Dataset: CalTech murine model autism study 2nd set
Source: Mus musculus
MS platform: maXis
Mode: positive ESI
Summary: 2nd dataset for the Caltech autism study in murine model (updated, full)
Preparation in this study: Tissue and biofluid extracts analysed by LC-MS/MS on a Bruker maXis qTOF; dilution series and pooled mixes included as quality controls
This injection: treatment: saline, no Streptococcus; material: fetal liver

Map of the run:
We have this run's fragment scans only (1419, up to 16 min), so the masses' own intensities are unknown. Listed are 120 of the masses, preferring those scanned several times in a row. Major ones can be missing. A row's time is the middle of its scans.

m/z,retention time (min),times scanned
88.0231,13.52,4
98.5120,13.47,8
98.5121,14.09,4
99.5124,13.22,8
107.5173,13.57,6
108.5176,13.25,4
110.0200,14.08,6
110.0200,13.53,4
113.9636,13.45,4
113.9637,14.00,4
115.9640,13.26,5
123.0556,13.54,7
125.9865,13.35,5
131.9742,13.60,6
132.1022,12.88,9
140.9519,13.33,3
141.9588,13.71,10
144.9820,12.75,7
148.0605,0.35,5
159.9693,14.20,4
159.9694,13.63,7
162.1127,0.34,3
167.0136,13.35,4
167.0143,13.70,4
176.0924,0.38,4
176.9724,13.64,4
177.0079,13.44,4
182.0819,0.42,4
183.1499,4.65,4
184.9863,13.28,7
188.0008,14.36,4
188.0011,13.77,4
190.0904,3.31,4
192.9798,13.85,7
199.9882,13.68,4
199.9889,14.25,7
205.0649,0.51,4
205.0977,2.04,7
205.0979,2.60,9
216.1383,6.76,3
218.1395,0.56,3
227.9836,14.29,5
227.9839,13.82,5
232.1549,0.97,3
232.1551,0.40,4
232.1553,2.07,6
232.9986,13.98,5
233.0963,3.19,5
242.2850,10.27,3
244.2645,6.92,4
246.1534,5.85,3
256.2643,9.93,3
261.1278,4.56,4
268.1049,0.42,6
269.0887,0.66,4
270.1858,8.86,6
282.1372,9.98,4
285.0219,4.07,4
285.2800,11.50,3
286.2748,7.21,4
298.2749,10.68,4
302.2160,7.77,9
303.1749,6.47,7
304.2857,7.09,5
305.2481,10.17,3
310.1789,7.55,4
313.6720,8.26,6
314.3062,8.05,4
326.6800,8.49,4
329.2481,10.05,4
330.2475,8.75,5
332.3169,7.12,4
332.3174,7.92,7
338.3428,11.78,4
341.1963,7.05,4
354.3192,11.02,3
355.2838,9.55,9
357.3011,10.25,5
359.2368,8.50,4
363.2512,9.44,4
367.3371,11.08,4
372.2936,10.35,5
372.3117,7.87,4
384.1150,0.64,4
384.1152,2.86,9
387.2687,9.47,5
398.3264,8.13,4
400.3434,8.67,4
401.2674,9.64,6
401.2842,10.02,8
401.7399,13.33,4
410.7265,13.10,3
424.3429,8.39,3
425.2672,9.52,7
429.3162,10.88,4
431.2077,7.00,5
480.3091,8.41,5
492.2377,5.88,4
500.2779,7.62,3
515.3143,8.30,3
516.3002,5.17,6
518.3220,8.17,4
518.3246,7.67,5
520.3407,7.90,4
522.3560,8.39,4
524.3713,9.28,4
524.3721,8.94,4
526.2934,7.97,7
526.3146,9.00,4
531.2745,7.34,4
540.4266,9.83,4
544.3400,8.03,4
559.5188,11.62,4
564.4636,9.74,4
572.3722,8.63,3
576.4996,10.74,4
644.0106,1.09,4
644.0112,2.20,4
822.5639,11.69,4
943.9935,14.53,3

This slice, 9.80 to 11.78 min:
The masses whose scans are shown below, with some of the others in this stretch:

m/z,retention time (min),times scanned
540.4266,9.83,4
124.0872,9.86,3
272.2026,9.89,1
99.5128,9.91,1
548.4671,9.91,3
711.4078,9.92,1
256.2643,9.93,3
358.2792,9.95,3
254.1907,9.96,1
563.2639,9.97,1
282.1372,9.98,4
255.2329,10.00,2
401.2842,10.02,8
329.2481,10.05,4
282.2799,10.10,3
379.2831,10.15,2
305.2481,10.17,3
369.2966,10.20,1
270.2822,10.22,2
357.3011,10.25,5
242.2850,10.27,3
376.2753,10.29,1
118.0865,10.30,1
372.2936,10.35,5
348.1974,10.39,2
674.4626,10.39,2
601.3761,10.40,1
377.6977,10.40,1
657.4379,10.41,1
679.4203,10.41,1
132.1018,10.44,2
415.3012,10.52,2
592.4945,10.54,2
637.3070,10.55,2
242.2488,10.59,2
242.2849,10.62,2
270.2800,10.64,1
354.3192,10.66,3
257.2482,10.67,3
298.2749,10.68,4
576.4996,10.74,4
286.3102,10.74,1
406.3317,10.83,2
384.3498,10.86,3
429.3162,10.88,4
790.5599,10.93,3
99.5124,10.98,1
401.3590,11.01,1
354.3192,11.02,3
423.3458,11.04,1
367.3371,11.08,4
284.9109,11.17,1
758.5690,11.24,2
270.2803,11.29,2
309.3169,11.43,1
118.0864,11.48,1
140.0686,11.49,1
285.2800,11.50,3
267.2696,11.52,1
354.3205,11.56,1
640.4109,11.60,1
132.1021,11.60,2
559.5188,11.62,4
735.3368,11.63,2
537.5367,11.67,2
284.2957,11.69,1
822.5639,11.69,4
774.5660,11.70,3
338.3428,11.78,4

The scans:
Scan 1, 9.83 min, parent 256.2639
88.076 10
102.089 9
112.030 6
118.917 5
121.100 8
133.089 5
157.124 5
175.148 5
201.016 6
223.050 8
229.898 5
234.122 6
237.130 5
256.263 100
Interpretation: C16H34NO+; most likely C16H33NO as [M+H]+. No structure assigned.

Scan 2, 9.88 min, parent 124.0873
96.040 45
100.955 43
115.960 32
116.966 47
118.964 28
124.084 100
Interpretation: Best ion formula, uncertain: C6H10N3+.

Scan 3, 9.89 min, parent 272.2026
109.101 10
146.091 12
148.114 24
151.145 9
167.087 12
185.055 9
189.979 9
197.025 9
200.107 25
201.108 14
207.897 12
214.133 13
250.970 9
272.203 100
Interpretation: Small ions: 148.114 C10H14N+, 109.101 C8H13+. No confident formula. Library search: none.

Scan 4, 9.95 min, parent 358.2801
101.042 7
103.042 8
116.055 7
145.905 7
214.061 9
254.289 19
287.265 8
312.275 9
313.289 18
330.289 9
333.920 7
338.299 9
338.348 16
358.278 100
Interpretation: Losses from the precursor: CH2O2 to 312.275. No confident formula. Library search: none.

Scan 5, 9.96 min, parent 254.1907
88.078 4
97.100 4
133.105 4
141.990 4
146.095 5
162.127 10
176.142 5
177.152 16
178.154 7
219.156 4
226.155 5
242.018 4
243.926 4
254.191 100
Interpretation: Best ion formula, uncertain: C18H24N+.

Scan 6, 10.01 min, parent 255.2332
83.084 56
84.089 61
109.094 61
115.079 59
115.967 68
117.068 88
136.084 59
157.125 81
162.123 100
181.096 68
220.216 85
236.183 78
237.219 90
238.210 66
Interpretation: Best ion formula, uncertain: C16H31O2+.

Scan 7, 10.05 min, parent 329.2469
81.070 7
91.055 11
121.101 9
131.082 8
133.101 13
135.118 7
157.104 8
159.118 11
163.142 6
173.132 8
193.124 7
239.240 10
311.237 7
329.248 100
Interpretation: Ion formula C22H33O2+; adduct and structure open.

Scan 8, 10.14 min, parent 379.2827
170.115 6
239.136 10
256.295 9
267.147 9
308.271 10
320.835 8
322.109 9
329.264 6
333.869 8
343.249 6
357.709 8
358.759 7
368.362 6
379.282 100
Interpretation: Ion formula C21H40NaO4+; adduct and structure open. This ion alone may not settle the call.

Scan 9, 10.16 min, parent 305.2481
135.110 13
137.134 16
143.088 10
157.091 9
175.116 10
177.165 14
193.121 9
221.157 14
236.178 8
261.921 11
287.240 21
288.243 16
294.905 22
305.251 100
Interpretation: Ion formula C20H33O2+; adduct and structure open.

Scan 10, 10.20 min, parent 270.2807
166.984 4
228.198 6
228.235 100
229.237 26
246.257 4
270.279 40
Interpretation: Best ion formula, uncertain: C17H36NO+. A better scan would help confirm this. Some main peaks are unassigned, so the spectrum may be mixed.

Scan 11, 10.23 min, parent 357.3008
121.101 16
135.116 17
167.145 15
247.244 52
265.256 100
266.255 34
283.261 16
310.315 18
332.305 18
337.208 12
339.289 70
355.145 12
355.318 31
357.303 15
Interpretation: Ion formula C21H41O4+; adduct and structure open. Some main peaks are unassigned, so the spectrum may be mixed.

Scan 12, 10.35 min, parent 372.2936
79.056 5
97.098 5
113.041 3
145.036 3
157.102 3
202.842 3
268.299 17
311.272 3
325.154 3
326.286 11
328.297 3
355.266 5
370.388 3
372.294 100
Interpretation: Best ion formula, uncertain: C21H42NO2S+. A better scan would help confirm this.

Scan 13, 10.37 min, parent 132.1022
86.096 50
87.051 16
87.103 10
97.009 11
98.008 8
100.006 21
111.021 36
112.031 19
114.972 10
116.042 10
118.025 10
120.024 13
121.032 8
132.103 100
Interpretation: C6H14NO2+; most likely C6H13NO2 as [M+H]+. No structure assigned.

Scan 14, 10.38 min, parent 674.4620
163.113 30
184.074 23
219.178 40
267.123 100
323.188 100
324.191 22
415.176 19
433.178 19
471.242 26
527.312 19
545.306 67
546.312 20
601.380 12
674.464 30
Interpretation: Ion formula C39H64NO8+; adduct and structure open. Likely class: Benzene and substituted derivatives. A better scan would help confirm this.
Assigned peaks:
  674.464 precursor
  267.123 C14H19O5+
  163.113 C11H15O+

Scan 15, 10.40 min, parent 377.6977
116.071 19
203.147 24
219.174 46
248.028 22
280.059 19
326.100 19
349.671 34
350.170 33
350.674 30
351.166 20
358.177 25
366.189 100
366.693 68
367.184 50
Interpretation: Small ions: 116.071 C5H10NO2+. No confident formula. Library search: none.

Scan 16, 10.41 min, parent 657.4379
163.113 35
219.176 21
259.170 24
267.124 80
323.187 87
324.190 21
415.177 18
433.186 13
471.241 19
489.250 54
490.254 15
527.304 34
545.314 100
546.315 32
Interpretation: Tentatively CC(C)(C)c1cc(CCC(=O)OCC(CO)(CO)COC(=O)CCc2cc(C(C)(C)C)c(O)c(C(C)(C)C)c2)cc(C(C)(C)C)c1O or a related isomer (C39H60O8, [M+H]+).
Assigned peaks:
  545.314 C31H45O8+ (loss of C8H16)
  527.304 C31H43O7+ (loss of C8H18O)
  489.250 C27H37O8+ (loss of C12H24)
  471.241 C27H35O7+ (loss of C12H26O)
  433.186 C23H29O8+
  415.177 C23H27O7+
  323.187 C18H27O5+
  267.124 C14H19O5+
  259.170 C17H23O2+
  219.176 C15H23O+
  163.113 C11H15O+
Structure candidates for C39H60O8 [M+H]+, most likely first:
  CC(C)(C)c1cc(CCC(=O)OCC(CO)(CO)COC(=O)CCc2cc(C(C)(C)C)c(O)c(C(C)(C)C)c2)cc(C(C)(C)C)c1O 36%
  CC(C)(C)c1cc(CCC(=O)OCC(C)(COC(=O)CCc2cc(C(C)(C)C)c(O)c(C(C)(C)C)c2)C(O)O)cc(C(C)(C)C)c1O 4%
  something else 60%

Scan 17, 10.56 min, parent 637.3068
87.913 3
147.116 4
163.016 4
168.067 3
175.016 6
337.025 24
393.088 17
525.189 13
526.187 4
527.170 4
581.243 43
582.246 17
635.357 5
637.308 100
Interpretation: Best ion formula, uncertain: C33H51O8P2+.
Assigned peaks:
  637.308 precursor
  581.243 C29H43O8P2+ (loss of C4H8)
  393.088 C15H23O8P2+
  175.016 C6H8O4P+
  163.016 C5H8O4P+
  147.116 C11H15+
Structure candidates for C33H50O8P2 [M+H]+, most likely first:
  CC(C)(C)c1ccc(OP2(=O)OCC3(CO2)COP(=O)(Oc2ccc(C(C)(C)C)cc2C(C)(C)C)OC3)c(C(C)(C)C)c1 26%
  something else 74%

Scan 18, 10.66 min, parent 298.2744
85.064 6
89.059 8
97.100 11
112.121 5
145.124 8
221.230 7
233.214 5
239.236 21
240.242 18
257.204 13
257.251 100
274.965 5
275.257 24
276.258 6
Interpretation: Ion formula C18H36NO2+; adduct and structure open. A better scan would help confirm this. Some main peaks are unassigned, so the spectrum may be mixed.

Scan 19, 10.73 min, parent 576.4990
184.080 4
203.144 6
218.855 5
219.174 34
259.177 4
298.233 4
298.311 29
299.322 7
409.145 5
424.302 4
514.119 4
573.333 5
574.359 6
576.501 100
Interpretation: Best ion formula, uncertain: C36H66NO4+.
Assigned peaks:
  576.501 precursor
  298.311 C19H40NO+
  219.174 C15H23O+
  203.144 C14H19O+

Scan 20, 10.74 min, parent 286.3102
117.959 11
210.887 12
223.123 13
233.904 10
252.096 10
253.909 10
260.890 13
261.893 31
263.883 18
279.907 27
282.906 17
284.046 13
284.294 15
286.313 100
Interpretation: Best ion formula, uncertain: C18H40NO+. A better scan would help confirm this. Some main peaks are unassigned, so the spectrum may be mixed.

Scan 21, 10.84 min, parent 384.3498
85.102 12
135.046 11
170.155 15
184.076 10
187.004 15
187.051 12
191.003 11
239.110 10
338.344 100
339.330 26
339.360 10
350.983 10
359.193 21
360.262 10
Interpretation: Best ion formula, uncertain: C23H46NO3+.

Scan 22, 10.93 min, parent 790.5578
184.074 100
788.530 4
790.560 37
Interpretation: Likely the lipid PC 34:2;O2 (C42H80NO10P, [M+H]+). A better scan would help confirm this.
Assigned peaks:
  790.560 precursor
  184.074 C5H15NO4P+

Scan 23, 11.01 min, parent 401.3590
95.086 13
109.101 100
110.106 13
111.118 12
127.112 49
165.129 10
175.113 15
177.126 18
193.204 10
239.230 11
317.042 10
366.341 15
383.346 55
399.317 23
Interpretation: Losses from the precursor: H2O to 383.346. Small ions: 111.118 C8H15+, 95.086 C7H11+. No confident formula. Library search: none.

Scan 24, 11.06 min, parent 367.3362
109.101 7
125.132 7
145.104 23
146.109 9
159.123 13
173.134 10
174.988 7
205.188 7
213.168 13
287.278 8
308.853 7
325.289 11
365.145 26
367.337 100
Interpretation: Ion formula C27H43+; adduct and structure open. A better scan would help confirm this.

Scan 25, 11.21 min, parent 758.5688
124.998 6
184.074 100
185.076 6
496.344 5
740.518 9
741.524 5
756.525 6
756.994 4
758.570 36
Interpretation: [M+H]+ of PC 34:2, C42H80NO8P (rule-based lipid annotation).
Assigned peaks:
  758.570 precursor
  496.344 C24H51NO7P+
  184.074 C5H15NO4P+

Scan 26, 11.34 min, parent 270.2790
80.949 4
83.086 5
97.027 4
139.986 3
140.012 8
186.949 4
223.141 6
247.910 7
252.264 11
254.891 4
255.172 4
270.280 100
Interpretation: Best ion formula, uncertain: C17H36NO+.

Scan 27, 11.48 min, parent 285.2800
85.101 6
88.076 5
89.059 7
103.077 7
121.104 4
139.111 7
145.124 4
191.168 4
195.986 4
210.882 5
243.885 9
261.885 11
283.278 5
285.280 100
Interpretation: Best ion formula, uncertain: C18H37O2+.

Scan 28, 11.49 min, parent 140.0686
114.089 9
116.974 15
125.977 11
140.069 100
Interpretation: Ion formula C5H11NNaO2+; adduct and structure open. This ion alone may not settle the call.

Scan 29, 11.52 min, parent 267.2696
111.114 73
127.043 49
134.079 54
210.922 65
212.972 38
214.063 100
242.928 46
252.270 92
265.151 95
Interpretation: Best ion formula, uncertain: C18H35O+. A better scan would help confirm this. Some main peaks are unassigned, so the spectrum may be mixed.

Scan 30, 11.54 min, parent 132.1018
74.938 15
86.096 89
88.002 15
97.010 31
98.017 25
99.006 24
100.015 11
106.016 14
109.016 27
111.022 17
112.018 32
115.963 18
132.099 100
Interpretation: Losses from the precursor: CH2O2 to 86.096. Small ions: 86.096 C5H12N+. Often a marker: 86.096 (leucine or isoleucine immonium); isomers are possible. No confident formula. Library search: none.

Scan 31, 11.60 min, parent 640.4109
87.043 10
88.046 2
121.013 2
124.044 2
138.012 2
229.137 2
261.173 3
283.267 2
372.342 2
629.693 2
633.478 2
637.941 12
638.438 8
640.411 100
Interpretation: Small ions: 87.043 C4H7O2+. No confident formula. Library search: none.

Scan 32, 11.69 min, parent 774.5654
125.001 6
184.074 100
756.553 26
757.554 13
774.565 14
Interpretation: C42H81NO9P+; most likely C42H80NO9P as [M+H]+. No structure assigned.
Assigned peaks:
  774.565 precursor
  756.553 C42H79NO8P+ (loss of H2O)
  184.074 C5H15NO4P+

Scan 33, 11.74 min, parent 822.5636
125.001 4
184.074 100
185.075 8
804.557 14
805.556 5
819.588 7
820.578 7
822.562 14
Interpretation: Likely the lipid PC 38:6;O (C46H80NO9P, [M+H]+).
Assigned peaks:
  822.562 precursor
  804.557 C46H79NO8P+ (loss of H2O)
  184.074 C5H15NO4P+
  125.001 C2H6O4P+

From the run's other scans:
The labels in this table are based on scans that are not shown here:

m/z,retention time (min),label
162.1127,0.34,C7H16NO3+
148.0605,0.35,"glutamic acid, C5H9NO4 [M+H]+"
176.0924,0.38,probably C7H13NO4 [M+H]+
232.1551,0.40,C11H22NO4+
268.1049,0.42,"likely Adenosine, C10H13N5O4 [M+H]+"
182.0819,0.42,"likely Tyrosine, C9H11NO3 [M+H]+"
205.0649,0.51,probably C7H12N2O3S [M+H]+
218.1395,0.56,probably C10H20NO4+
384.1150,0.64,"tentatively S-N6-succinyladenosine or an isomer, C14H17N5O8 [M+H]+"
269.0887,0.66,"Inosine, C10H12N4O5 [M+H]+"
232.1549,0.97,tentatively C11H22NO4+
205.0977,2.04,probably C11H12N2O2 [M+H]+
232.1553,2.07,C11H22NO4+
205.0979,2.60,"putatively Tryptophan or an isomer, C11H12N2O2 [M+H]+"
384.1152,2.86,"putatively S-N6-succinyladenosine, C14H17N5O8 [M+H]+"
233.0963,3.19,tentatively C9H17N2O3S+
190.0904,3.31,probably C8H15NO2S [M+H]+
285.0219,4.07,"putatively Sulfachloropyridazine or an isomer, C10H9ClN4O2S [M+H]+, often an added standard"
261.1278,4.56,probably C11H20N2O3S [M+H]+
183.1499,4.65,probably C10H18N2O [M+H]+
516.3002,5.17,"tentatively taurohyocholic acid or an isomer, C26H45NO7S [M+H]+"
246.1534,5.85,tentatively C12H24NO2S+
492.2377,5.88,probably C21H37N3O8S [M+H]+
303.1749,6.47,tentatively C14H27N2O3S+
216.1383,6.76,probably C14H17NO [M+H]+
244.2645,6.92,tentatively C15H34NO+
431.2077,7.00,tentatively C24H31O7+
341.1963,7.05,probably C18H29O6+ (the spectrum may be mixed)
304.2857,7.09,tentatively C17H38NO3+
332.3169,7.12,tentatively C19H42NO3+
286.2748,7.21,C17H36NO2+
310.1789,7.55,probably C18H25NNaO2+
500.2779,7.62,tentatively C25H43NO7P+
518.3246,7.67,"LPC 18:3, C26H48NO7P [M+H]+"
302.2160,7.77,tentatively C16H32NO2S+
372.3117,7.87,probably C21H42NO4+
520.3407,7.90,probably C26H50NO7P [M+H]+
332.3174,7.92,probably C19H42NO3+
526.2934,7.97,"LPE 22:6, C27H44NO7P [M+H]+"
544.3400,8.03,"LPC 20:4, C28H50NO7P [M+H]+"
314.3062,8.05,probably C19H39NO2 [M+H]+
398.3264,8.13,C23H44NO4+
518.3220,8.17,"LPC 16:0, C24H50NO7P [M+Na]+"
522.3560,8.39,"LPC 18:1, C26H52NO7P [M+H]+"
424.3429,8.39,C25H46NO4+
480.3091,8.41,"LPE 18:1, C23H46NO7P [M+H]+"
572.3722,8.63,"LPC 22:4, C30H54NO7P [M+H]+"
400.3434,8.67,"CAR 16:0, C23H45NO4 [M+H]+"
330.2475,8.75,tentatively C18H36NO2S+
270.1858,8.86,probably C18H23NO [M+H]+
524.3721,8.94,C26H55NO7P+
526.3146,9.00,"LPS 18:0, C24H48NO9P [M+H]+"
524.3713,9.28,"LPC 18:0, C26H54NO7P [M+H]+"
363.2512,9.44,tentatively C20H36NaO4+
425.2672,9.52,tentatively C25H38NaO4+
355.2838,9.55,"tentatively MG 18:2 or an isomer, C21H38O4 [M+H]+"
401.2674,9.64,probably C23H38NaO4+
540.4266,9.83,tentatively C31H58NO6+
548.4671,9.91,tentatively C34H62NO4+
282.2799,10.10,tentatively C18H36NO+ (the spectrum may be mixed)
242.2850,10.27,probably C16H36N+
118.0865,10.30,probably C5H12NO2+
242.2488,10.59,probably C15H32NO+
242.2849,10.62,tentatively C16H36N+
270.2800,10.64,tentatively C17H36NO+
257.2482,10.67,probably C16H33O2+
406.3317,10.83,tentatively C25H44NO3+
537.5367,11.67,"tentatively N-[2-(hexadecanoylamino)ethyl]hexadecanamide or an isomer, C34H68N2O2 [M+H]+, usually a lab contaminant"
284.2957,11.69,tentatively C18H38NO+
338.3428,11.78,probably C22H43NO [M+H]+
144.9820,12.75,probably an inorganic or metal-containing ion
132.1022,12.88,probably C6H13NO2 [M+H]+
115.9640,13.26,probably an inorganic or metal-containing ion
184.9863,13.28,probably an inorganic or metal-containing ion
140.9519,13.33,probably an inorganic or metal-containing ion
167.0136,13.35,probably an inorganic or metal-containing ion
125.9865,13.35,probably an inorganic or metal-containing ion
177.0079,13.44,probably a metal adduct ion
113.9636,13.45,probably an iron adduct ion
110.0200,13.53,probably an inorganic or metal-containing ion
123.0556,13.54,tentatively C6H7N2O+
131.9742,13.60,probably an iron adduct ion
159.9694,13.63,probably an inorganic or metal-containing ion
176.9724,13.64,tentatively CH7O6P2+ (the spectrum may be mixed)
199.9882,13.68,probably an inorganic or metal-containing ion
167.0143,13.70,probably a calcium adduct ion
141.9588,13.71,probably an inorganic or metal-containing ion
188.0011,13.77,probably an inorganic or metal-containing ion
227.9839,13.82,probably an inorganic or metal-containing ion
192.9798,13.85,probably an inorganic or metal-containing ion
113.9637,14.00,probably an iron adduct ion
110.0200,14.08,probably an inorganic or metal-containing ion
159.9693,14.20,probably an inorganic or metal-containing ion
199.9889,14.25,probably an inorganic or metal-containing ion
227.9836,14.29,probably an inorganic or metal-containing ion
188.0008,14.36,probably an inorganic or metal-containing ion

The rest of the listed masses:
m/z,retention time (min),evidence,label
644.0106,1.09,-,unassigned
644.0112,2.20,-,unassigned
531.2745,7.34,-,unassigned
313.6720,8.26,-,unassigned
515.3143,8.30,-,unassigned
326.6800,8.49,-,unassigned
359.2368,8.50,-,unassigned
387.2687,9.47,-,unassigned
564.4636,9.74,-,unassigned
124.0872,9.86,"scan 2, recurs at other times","tentatively C6H10N3+ (perhaps background, or a peak's tail)"
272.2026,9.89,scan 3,unassigned
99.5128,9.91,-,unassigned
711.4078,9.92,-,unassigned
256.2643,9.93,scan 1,probably C16H33NO [M+H]+
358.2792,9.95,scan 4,unassigned
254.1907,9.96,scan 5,tentatively C18H24N+
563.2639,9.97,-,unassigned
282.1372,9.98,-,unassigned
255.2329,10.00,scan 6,tentatively C16H31O2+
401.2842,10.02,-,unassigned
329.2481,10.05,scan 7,probably C22H33O2+
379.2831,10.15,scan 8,probably C21H40NaO4+
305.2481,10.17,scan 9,probably C20H33O2+
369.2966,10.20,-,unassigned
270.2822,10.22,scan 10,tentatively C17H36NO+ (the spectrum may be mixed)
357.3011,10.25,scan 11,probably C21H41O4+ (the spectrum may be mixed)
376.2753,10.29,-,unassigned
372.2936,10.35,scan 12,tentatively C21H42NO2S+
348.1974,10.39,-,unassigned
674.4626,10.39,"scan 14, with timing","probably [M+NH4]+ of the molecule that gives 657.4379 (C39H60O8), usually a lab contaminant"
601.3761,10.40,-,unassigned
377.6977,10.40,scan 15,unassigned
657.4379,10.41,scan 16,"tentatively CC(C)(C)c1cc(CCC(=O)OCC(CO)(CO)COC(=O)CCc2cc(C(C)(C)C)c(O)c(C(C)(C)C)c2)cc(C(C)(C)C)c1O or an isomer, C39H60O8 [M+H]+, usually a lab contaminant"
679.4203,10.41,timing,"probably [M+Na]+ of the molecule that gives 657.4379 (C39H60O8), usually a lab contaminant"
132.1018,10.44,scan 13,probably C6H13NO2 [M+H]+
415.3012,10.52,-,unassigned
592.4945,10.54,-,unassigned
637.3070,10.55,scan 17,tentatively C33H51O8P2+
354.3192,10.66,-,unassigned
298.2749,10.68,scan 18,probably C18H36NO2+ (the spectrum may be mixed)
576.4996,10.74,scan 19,tentatively C36H66NO4+
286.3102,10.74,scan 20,tentatively C18H40NO+ (the spectrum may be mixed)
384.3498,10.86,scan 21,tentatively C23H46NO3+
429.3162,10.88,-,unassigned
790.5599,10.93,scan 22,"likely PC 34:2;O2, C42H80NO10P [M+H]+"
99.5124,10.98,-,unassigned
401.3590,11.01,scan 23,unassigned
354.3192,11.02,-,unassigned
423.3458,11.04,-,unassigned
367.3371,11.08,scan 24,probably C27H43+
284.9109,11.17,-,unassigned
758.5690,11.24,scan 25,"PC 34:2, C42H80NO8P [M+H]+"
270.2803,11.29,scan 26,tentatively C17H36NO+
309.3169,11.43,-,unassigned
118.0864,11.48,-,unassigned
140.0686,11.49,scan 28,probably C5H11NNaO2+
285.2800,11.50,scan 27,tentatively C18H37O2+
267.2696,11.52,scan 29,tentatively C18H35O+ (the spectrum may be mixed)
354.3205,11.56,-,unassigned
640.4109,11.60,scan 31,unassigned
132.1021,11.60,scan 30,unassigned
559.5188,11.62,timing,"probably [M+Na]+ of the molecule that gives 537.5367 (tentatively N-[2-(hexadecanoylamino)ethyl]hexadecanamide or an isomer), usually a lab contaminant"
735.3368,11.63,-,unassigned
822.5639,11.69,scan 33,"likely PC 38:6;O, C46H80NO9P [M+H]+"
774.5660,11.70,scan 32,probably C42H80NO9P [M+H]+
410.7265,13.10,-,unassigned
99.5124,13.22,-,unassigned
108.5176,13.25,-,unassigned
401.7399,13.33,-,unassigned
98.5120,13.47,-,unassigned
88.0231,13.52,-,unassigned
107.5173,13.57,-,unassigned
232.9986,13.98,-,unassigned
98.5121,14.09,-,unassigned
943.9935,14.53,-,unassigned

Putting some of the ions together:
- At 10.41 min, 3 masses probably come from one molecule, tentatively CC(C)(C)c1cc(CCC(=O)OCC(CO)(CO)COC(=O)CCc2cc(C(C)(C)C)c(O)c(C(C)(C)C)c2)cc(C(C)(C)C)c1O or an isomer (C39H60O8), usually a lab contaminant: 657.4379 [M+H]+, 679.4203 [M+Na]+ and 674.4626 [M+NH4]+.
- At 11.67 min, 2 masses probably come from one molecule, tentatively N-[2-(hexadecanoylamino)ethyl]hexadecanamide or an isomer (C34H68N2O2), usually a lab contaminant: 537.5367 [M+H]+ and 559.5188 [M+Na]+.